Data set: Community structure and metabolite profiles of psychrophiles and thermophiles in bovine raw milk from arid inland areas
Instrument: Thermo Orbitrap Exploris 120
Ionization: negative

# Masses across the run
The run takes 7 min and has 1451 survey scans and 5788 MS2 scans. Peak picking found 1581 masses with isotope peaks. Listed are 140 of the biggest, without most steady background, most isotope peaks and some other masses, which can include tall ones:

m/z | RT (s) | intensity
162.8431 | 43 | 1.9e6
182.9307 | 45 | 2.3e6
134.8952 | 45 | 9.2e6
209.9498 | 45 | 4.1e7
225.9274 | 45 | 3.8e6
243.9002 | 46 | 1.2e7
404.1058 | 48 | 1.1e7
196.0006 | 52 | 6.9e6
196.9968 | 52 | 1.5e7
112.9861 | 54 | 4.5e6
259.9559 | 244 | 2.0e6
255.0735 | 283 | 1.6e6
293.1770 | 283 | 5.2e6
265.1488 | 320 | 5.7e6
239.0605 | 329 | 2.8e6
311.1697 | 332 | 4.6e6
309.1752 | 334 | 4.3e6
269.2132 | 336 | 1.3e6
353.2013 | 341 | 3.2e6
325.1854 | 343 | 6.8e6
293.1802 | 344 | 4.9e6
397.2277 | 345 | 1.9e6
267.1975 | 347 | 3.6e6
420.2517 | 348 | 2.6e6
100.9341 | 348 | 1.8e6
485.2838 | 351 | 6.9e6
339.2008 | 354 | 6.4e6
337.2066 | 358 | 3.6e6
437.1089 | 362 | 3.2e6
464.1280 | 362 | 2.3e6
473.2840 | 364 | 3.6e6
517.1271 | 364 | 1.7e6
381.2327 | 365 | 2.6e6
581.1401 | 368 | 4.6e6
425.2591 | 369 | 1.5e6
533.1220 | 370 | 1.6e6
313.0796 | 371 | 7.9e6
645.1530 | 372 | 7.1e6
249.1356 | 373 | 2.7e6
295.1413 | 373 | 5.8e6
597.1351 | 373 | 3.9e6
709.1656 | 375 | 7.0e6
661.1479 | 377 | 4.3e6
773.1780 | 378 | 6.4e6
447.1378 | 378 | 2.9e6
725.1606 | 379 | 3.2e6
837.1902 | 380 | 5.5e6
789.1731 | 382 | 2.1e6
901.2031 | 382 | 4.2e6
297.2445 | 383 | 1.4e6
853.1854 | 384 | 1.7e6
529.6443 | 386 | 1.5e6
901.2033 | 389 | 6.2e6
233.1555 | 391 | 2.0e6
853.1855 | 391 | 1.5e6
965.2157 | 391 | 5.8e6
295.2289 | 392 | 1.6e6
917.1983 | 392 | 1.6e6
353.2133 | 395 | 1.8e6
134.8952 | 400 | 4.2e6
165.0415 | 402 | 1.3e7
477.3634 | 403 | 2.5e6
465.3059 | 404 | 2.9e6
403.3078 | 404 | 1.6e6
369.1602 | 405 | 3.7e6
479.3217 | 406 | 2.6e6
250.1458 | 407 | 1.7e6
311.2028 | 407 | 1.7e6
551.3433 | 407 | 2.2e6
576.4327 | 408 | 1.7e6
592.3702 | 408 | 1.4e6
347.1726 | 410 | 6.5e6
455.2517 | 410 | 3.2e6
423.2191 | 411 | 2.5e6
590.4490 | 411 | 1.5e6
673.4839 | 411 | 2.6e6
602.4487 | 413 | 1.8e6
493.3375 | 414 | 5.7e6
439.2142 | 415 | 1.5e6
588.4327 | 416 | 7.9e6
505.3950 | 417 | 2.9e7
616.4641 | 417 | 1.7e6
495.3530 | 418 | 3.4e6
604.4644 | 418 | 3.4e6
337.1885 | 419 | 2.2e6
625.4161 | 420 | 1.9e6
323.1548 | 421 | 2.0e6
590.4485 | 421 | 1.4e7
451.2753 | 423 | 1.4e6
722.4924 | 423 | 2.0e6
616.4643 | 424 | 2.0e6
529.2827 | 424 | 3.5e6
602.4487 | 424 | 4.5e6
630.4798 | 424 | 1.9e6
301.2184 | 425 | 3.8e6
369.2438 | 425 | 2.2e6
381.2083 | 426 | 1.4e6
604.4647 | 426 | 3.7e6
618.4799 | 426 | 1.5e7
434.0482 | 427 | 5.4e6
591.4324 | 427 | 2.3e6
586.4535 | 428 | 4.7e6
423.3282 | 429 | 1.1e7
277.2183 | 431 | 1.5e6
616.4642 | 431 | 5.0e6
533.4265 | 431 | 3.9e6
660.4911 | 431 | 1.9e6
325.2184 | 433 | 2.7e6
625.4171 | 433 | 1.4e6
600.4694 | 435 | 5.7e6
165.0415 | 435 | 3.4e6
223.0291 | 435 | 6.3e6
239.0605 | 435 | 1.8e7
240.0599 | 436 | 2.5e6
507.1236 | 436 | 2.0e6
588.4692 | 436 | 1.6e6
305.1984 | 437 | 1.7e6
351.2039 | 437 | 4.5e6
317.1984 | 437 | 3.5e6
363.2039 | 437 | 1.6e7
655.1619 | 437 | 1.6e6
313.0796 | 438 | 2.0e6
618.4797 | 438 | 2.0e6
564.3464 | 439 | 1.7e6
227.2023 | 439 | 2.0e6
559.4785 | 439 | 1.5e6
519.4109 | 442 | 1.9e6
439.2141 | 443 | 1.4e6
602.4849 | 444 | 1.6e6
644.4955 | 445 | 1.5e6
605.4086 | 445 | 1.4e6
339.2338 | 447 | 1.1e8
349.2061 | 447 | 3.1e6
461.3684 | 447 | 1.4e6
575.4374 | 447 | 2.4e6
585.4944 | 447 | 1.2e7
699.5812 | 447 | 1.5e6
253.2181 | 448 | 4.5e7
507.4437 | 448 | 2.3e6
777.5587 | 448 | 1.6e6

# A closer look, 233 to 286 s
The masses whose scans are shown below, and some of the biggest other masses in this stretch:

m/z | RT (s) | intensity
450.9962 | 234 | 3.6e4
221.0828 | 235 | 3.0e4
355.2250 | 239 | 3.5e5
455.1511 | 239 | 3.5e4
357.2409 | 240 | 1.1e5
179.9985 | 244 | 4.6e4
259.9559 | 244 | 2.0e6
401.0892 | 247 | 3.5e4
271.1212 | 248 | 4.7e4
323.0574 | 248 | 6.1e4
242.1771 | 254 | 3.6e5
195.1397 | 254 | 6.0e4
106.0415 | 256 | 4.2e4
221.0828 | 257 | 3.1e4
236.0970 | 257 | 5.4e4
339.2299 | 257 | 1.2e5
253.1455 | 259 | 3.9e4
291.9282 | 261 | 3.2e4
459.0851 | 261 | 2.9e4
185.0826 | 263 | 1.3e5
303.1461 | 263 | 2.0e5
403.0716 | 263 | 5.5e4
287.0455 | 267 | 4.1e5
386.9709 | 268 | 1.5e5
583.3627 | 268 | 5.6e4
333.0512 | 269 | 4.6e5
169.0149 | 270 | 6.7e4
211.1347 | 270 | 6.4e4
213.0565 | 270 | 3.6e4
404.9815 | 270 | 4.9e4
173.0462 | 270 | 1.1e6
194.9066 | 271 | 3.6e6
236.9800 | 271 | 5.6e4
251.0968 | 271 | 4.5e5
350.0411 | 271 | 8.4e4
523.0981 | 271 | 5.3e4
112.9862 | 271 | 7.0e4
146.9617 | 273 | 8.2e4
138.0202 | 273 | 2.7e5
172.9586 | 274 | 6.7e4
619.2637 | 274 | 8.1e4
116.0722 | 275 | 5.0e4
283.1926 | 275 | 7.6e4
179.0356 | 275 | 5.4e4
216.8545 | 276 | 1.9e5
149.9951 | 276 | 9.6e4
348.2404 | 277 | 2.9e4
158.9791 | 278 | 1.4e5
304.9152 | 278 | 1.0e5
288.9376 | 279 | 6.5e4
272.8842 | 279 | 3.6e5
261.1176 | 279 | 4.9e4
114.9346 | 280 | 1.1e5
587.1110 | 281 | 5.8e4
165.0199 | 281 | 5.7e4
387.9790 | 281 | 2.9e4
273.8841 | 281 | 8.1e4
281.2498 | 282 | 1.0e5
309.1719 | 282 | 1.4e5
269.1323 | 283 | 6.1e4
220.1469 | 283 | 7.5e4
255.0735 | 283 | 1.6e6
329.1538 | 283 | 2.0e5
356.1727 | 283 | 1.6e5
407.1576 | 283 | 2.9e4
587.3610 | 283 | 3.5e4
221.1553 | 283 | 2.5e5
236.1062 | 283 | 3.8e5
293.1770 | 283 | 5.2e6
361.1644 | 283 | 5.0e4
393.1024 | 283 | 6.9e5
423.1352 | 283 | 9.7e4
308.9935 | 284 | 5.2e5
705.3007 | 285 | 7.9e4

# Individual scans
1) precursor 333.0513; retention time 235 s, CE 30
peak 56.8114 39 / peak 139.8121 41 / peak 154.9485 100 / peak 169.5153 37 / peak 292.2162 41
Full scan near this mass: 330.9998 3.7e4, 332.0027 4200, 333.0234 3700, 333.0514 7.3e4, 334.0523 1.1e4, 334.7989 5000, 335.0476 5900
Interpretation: Likely inorganic or metal-containing ion. This scan alone may not settle the call. Confidence 0.78.

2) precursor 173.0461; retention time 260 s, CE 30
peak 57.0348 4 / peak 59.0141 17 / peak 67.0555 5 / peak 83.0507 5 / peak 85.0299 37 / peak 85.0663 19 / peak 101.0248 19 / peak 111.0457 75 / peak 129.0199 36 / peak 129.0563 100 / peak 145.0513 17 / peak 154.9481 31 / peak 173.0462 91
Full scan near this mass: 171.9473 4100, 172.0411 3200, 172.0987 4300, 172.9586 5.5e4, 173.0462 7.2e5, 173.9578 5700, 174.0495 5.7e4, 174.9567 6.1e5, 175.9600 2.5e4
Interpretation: Likely formula C7H10O5 ([M-H]-, ion C7H9O5-). Confidence 0.99.
Annotated peaks:
173.0462 C7H9O5- precursor
145.0513 C6H9O4- loss of CO
129.0563 C6H9O3- loss of CO2
129.0199 C5H5O4- loss of C2H4O
111.0457 C6H7O2- loss of CH2O3
101.0248 C4H5O3- loss of C3H4O2
85.0663 C5H9O- loss of C2O4
85.0299 C4H5O2- loss of C3H4O3
83.0507 C5H7O- loss of C2H2O4
67.0555 C5H7-
59.0141 C2H3O2-
Ranked candidates for C7H10O5 [M-H]-:
2-Oxoheptanedioic acid, O=C(O)CCCCC(=O)C(=O)O: 30%
C=C(C(=O)O)C(O)CCC(=O)O (in silico): 5%
2-(2-oxoethyl)pentanedioic acid, O=CCC(CCC(=O)O)C(=O)O: 4%
O=C(O)CCC1OC(=O)CC1O (in silico): 3%
none of these: 58%

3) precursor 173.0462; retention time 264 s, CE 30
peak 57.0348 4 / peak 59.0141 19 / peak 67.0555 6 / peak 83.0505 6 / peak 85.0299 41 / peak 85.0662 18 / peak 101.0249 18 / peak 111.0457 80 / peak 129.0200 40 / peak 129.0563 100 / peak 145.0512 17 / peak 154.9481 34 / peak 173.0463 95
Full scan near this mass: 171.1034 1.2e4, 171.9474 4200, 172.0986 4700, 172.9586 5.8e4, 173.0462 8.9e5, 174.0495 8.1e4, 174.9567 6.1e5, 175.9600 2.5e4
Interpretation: Likely formula C7H10O5 ([M-H]-, ion C7H9O5-). Confidence 0.99.
Annotated peaks:
173.0463 C7H9O5- precursor
145.0512 C6H9O4- loss of CO
129.0563 C6H9O3- loss of CO2
129.0200 C5H5O4- loss of C2H4O
111.0457 C6H7O2- loss of CH2O3
101.0249 C4H5O3- loss of C3H4O2
85.0662 C5H9O- loss of C2O4
85.0299 C4H5O2- loss of C3H4O3
83.0505 C5H7O- loss of C2H2O4
67.0555 C5H7-
59.0141 C2H3O2-
Ranked candidates for C7H10O5 [M-H]-:
2-Oxoheptanedioic acid, O=C(O)CCCCC(=O)C(=O)O: 30%
C=C(C(=O)O)C(O)CCC(=O)O (in silico): 5%
2-(2-oxoethyl)pentanedioic acid, O=CCC(CCC(=O)O)C(=O)O: 4%
O=C(O)CCC1OC(=O)CC1O (in silico): 3%
none of these: 58%

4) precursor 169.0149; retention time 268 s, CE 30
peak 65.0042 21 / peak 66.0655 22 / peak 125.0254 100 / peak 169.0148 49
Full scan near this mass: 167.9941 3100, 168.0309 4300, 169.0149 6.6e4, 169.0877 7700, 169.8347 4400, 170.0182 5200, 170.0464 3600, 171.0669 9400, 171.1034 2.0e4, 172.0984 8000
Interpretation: The ion is C7H5O5-. Confidence 1.00.
Annotated peaks:
169.0148 C7H5O5- precursor
125.0254 C6H5O3- loss of CO2
65.0042 C4HO-

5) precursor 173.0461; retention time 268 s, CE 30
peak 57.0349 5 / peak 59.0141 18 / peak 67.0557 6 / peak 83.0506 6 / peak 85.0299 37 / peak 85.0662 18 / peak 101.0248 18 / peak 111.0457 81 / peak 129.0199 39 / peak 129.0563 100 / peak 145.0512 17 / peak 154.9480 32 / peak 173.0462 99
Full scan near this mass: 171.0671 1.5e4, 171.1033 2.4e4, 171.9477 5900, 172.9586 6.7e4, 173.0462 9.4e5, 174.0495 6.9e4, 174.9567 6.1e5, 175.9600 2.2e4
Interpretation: Likely formula C7H10O5 ([M-H]-, ion C7H9O5-). Confidence 0.99.
Annotated peaks:
173.0462 C7H9O5- precursor
145.0512 C6H9O4- loss of CO
129.0563 C6H9O3- loss of CO2
129.0199 C5H5O4- loss of C2H4O
111.0457 C6H7O2- loss of CH2O3
101.0248 C4H5O3- loss of C3H4O2
85.0662 C5H9O- loss of C2O4
85.0299 C4H5O2- loss of C3H4O3
83.0506 C5H7O- loss of C2H2O4
67.0557 C5H7-
59.0141 C2H3O2-
57.0349 C3H5O-
Ranked candidates for C7H10O5 [M-H]-:
2-Oxoheptanedioic acid, O=C(O)CCCCC(=O)C(=O)O: 30%
C=C(C(=O)O)C(O)CCC(=O)O (in silico): 5%
2-(2-oxoethyl)pentanedioic acid, O=CCC(CCC(=O)O)C(=O)O: 4%
O=C(O)CCC1OC(=O)CC1O (in silico): 3%
none of these: 58%

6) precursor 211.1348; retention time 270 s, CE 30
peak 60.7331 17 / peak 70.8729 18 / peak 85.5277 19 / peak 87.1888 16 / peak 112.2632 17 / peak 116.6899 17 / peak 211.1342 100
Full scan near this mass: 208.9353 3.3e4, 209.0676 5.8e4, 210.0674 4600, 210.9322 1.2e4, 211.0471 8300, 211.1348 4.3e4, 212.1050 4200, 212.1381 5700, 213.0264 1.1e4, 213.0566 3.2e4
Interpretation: The ion is C12H19O3-. May be an in-source fragment. Some main peaks are unassigned, so the spectrum may be mixed.

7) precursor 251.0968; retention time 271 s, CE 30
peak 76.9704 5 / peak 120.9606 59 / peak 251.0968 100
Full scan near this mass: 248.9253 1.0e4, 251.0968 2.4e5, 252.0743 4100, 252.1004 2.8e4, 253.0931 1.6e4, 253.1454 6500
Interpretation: Likely formula C10H20O5S ([M-H]-, ion C10H19O5S-). Confidence 0.98.
Annotated peaks:
251.0968 C10H19O5S- precursor
120.9606 C2HO4S-
76.9704 CHO2S-
Ranked candidates for C10H20O5S [M-H]-:
2-octoxy-2-oxoethanesulfonic acid, CCCCCCCCOC(=O)CS(=O)(=O)O: 47%
2-(6-methylheptoxy)-2-oxoethanesulfonic acid, CC(C)CCCCCOC(=O)CS(=O)(=O)O: 6%
CCCCC(CC)COC(=O)CS(=O)(=O)O (in silico): 5%
none of these: 42%

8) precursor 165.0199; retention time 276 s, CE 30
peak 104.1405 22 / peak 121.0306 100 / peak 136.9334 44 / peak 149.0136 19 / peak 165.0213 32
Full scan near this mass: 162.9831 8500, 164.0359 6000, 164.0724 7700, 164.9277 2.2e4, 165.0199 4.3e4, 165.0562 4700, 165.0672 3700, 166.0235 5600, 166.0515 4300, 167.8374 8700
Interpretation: Likely formula C8H6O4 ([M-H]-, ion C8H5O4-). Confidence 0.99.
Annotated peaks:
165.0213 C8H5O4- precursor
121.0306 C7H5O2- loss of CO2
Ranked candidates for C8H6O4 [M-H]-:
Terephthalic acid, O=C(O)c1ccc(C(=O)O)cc1: 36%
none of these: 64%

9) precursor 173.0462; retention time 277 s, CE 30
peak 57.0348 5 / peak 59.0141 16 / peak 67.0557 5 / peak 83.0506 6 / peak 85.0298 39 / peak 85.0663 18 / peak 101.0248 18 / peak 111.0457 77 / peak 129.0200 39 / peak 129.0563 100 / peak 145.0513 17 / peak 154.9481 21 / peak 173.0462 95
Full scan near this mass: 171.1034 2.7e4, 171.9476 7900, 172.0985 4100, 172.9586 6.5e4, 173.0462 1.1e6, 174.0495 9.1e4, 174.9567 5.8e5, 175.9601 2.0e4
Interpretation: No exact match. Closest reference: 3-Hydroxyglutaric acid, O=C(O)CC(O)CC(=O)O ([M-H]- 147.0299), shifted by +26.0157 (+C2H2). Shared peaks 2, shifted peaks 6. Ion C7H9O5-, neutral C7H10O5. The link is tentative.
Annotated peaks:
173.0462 C7H9O5- precursor
129.0563 C6H9O3- loss of CO2
129.0200 C5H5O4- loss of C2H4O
111.0457 C6H7O2- loss of CH2O3
101.0248 C4H5O3- loss of C3H4O2
85.0298 C4H5O2- loss of C3H4O3
83.0506 C5H7O- loss of C2H2O4
67.0557 C5H7-
59.0141 C2H3O2-
57.0348 C3H5O-

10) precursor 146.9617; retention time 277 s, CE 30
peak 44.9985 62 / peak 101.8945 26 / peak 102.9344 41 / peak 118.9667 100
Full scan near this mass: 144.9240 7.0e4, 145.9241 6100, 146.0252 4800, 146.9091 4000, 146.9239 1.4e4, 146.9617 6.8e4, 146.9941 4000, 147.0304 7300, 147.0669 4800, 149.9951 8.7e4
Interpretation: Likely inorganic or metal-containing ion. This scan alone may not settle the call. Confidence 0.76.

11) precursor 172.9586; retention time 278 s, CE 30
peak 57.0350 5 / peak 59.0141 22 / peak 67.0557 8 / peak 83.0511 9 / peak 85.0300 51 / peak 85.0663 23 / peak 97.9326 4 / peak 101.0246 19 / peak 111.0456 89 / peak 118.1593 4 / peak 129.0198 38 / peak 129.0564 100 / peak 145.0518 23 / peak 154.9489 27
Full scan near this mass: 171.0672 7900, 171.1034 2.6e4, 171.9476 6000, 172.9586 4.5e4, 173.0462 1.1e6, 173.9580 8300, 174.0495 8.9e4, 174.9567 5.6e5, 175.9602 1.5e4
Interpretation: Unknown. The spectrum may be mixed.

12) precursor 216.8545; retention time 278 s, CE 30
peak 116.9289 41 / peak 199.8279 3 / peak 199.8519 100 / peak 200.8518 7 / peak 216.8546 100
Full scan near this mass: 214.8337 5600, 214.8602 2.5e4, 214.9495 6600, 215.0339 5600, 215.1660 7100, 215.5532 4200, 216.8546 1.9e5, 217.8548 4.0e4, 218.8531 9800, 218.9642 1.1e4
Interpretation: Likely inorganic or metal-containing ion. Confidence 0.80.

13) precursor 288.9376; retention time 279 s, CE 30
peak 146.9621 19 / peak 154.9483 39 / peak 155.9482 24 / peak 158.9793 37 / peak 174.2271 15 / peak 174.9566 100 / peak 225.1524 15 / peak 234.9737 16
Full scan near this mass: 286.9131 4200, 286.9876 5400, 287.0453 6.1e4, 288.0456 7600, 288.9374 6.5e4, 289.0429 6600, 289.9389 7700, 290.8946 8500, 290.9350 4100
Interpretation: Likely inorganic or metal-containing ion. Confidence 0.80.

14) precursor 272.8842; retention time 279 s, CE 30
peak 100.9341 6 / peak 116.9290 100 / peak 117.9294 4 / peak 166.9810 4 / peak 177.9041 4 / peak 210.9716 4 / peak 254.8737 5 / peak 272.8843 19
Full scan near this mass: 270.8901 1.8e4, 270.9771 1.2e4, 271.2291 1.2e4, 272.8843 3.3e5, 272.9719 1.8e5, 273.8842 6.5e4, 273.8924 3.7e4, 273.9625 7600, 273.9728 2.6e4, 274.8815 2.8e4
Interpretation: Likely inorganic or metal-containing ion. Confidence 0.80.

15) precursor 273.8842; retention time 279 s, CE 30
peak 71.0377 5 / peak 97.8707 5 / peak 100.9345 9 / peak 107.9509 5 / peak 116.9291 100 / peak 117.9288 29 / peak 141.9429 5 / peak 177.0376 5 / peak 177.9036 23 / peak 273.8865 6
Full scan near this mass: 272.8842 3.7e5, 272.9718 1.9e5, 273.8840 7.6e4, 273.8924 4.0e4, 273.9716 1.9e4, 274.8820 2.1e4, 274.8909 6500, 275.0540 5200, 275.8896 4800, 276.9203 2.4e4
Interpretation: Likely inorganic or metal-containing ion. Confidence 0.80.

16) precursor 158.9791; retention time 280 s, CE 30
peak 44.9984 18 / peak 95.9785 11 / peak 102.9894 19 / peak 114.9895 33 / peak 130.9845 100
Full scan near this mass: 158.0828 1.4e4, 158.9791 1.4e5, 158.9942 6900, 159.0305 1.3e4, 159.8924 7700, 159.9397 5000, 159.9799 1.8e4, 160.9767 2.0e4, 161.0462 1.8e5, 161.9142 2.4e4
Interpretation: Reads as magnesium adduct ion (MgC3H3O6-). Confidence 0.68.

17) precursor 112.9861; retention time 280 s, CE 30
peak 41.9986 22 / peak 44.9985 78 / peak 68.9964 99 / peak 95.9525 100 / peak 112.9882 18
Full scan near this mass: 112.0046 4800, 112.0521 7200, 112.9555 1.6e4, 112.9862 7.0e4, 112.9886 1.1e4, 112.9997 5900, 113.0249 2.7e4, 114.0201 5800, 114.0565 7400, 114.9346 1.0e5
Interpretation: The ion is C2F3O2-. Some main peaks are unassigned, so the spectrum may be mixed.

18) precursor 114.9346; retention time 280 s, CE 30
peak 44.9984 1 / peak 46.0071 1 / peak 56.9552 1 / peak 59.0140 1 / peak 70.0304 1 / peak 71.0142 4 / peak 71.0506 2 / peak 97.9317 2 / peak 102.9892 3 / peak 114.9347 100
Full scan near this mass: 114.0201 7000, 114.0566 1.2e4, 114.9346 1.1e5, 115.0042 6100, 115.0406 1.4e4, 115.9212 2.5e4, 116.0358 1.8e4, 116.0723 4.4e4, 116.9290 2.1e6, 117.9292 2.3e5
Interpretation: No annotation.

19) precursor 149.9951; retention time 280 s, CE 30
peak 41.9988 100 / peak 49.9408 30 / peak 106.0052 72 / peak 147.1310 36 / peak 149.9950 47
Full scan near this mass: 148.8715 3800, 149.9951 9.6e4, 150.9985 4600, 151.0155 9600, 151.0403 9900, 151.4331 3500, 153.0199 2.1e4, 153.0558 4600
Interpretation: Tentative composition C5N3O3-.

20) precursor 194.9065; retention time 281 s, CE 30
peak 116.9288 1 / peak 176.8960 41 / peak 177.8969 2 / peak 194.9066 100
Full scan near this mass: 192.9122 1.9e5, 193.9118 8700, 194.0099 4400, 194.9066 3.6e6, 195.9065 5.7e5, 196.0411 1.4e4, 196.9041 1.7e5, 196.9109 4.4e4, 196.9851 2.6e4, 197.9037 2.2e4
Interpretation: Likely inorganic or metal-containing ion. Confidence 0.80.

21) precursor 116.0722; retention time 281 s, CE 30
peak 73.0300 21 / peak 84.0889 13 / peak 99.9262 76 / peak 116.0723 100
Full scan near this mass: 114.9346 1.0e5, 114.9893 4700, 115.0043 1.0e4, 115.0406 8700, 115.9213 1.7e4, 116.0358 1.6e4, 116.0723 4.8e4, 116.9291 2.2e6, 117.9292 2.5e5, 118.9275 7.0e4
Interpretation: Likely formula C5H11NO2 ([M-H]-, ion C5H10NO2-).

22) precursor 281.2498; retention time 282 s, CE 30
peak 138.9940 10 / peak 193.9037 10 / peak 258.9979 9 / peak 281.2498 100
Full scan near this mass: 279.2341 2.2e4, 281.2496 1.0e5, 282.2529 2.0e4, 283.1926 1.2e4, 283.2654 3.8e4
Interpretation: Tentative composition C18H33O2-.

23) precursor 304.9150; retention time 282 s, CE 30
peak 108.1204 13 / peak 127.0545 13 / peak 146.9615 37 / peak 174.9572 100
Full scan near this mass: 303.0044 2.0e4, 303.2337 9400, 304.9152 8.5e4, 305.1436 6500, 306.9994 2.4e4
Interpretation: Likely inorganic or metal-containing ion. Confidence 0.65.

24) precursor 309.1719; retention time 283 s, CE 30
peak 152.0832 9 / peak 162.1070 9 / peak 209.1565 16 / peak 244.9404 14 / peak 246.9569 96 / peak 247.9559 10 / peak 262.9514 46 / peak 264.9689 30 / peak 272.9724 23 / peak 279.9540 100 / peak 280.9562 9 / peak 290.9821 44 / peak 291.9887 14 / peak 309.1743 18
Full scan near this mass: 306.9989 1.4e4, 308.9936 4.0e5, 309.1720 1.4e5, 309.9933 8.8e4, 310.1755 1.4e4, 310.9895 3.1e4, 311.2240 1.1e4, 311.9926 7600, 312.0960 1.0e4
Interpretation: Tentative composition C17H25O5-. This spectrum alone may not be enough to confirm it. Some main peaks are unassigned, so the spectrum may be mixed. The spectrum may be mixed.

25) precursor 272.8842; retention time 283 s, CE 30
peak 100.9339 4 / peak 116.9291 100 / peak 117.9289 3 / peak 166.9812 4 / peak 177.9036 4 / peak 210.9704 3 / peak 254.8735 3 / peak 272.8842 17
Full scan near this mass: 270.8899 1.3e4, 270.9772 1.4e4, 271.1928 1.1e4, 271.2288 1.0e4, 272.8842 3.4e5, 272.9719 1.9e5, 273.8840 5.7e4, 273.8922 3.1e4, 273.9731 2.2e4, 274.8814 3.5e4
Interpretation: Likely inorganic or metal-containing ion. Confidence 0.80.

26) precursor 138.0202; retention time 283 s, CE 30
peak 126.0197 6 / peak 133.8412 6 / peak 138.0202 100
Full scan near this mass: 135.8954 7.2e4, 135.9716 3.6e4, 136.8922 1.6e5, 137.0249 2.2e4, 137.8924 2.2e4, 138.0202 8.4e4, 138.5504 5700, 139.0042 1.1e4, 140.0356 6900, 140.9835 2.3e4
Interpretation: The ion is C6H4NO3-. This scan alone may not settle the call. Confidence 0.95.
Ranked candidates for C6H5NO3 [M-H]-:
5-methyl-1H-pyridine-2,3,4-trione, CC1=CNC(=O)C(=O)C1=O: 6%
5-methylpyridine-2,3,6-trione, CC1=CC(=O)C(=O)NC1=O: 3%
1,6a-dihydrofuro[3,4-c]pyrrole-4,6-dione, O=C1NC(=O)C2COC=C12: 3%
none of these: 88%

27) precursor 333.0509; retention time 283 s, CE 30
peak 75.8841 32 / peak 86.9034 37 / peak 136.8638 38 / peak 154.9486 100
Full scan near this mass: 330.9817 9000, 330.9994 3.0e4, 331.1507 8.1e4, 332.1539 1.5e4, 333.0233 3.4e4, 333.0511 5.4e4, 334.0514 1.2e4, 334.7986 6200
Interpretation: Likely inorganic or metal-containing ion. Confidence 0.65.

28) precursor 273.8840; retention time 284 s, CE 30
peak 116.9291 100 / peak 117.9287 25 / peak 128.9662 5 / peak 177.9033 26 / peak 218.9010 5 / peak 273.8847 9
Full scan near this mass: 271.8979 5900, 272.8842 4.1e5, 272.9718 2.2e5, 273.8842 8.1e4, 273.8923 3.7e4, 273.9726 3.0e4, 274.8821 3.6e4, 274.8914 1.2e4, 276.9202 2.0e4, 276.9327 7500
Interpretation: Likely inorganic or metal-containing ion. Confidence 0.80.

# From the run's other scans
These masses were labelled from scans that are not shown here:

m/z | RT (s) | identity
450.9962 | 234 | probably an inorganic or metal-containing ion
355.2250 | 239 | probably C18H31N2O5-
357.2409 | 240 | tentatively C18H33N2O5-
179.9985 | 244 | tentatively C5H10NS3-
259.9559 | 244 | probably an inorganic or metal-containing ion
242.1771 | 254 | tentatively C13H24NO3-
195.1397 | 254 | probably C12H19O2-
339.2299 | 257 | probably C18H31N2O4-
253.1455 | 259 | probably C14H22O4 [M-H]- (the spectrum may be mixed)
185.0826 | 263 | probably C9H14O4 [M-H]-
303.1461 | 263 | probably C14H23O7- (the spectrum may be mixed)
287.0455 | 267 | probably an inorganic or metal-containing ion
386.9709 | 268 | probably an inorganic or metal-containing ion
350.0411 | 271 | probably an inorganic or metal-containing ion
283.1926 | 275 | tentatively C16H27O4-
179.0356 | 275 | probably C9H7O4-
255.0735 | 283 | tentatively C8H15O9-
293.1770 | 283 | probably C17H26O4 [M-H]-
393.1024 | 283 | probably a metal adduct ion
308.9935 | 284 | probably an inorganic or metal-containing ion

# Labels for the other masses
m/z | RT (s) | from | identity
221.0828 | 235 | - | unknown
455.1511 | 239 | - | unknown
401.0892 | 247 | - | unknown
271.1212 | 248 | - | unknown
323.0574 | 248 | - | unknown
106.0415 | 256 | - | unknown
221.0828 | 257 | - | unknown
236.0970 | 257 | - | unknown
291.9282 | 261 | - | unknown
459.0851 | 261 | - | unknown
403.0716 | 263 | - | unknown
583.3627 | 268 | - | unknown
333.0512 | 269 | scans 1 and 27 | probably an inorganic or metal-containing ion
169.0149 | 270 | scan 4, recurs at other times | C7H5O5- (perhaps background, or a peak's tail)
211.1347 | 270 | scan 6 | probably C12H19O3- (the spectrum may be mixed)
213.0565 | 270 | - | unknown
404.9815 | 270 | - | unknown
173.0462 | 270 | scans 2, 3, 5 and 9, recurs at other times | probably C7H10O5 [M-H]- (perhaps background, or a peak's tail)
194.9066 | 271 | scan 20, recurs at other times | probably an inorganic or metal-containing ion (perhaps background, or a peak's tail)
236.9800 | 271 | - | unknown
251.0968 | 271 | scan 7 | probably C10H20O5S [M-H]-
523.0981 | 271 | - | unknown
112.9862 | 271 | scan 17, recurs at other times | probably C2F3O2- (the spectrum may be mixed) (perhaps background, or a peak's tail)
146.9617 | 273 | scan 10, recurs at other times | probably an inorganic or metal-containing ion (perhaps background, or a peak's tail)
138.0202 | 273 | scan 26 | probably C6H4NO3-
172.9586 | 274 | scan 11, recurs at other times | unknown (perhaps background, or a peak's tail)
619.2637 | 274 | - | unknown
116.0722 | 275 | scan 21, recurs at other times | probably C5H11NO2 [M-H]- (perhaps background, or a peak's tail)
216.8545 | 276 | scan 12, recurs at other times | probably an inorganic or metal-containing ion (perhaps background, or a peak's tail)
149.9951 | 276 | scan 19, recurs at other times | tentatively C5N3O3- (perhaps background, or a peak's tail)
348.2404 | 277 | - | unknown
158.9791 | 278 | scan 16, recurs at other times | probably a magnesium adduct ion (perhaps background, or a peak's tail)
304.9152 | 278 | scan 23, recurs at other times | probably an inorganic or metal-containing ion (perhaps background, or a peak's tail)
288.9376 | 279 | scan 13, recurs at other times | probably an inorganic or metal-containing ion (perhaps background, or a peak's tail)
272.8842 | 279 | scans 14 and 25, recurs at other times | probably an inorganic or metal-containing ion (perhaps background, or a peak's tail)
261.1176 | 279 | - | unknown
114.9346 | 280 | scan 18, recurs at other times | unknown (perhaps background, or a peak's tail)
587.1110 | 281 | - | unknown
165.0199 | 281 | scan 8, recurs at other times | probably C8H6O4 [M-H]- (perhaps background, or a peak's tail)
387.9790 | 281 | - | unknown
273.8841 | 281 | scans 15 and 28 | probably an inorganic or metal-containing ion
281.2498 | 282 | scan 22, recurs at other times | tentatively C18H33O2- (perhaps background, or a peak's tail)
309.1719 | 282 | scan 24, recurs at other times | tentatively C17H25O5- (the spectrum may be mixed) (perhaps background, or a peak's tail)
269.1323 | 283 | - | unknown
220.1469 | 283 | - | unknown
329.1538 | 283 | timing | probably [M+Cl]- of the molecule that gives 293.1770 (C17H26O4)
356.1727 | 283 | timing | probably [M+NO3]- of the molecule that gives 293.1770 (C17H26O4)
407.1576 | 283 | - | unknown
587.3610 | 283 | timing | probably [2M-H]- of the molecule that gives 293.1770 (C17H26O4)
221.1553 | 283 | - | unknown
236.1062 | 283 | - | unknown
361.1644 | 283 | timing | probably [M-H+HCOONa]- of the molecule that gives 293.1770 (C17H26O4)
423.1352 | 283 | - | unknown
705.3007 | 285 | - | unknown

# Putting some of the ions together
- At 283 s, 5 masses probably come from one molecule, C17H26O4: 293.1770 [M-H]-, 329.1538 [M+Cl]-, 356.1727 [M+NO3]-, 361.1644 [M-H+HCOONa]- and 587.3610 [2M-H]-.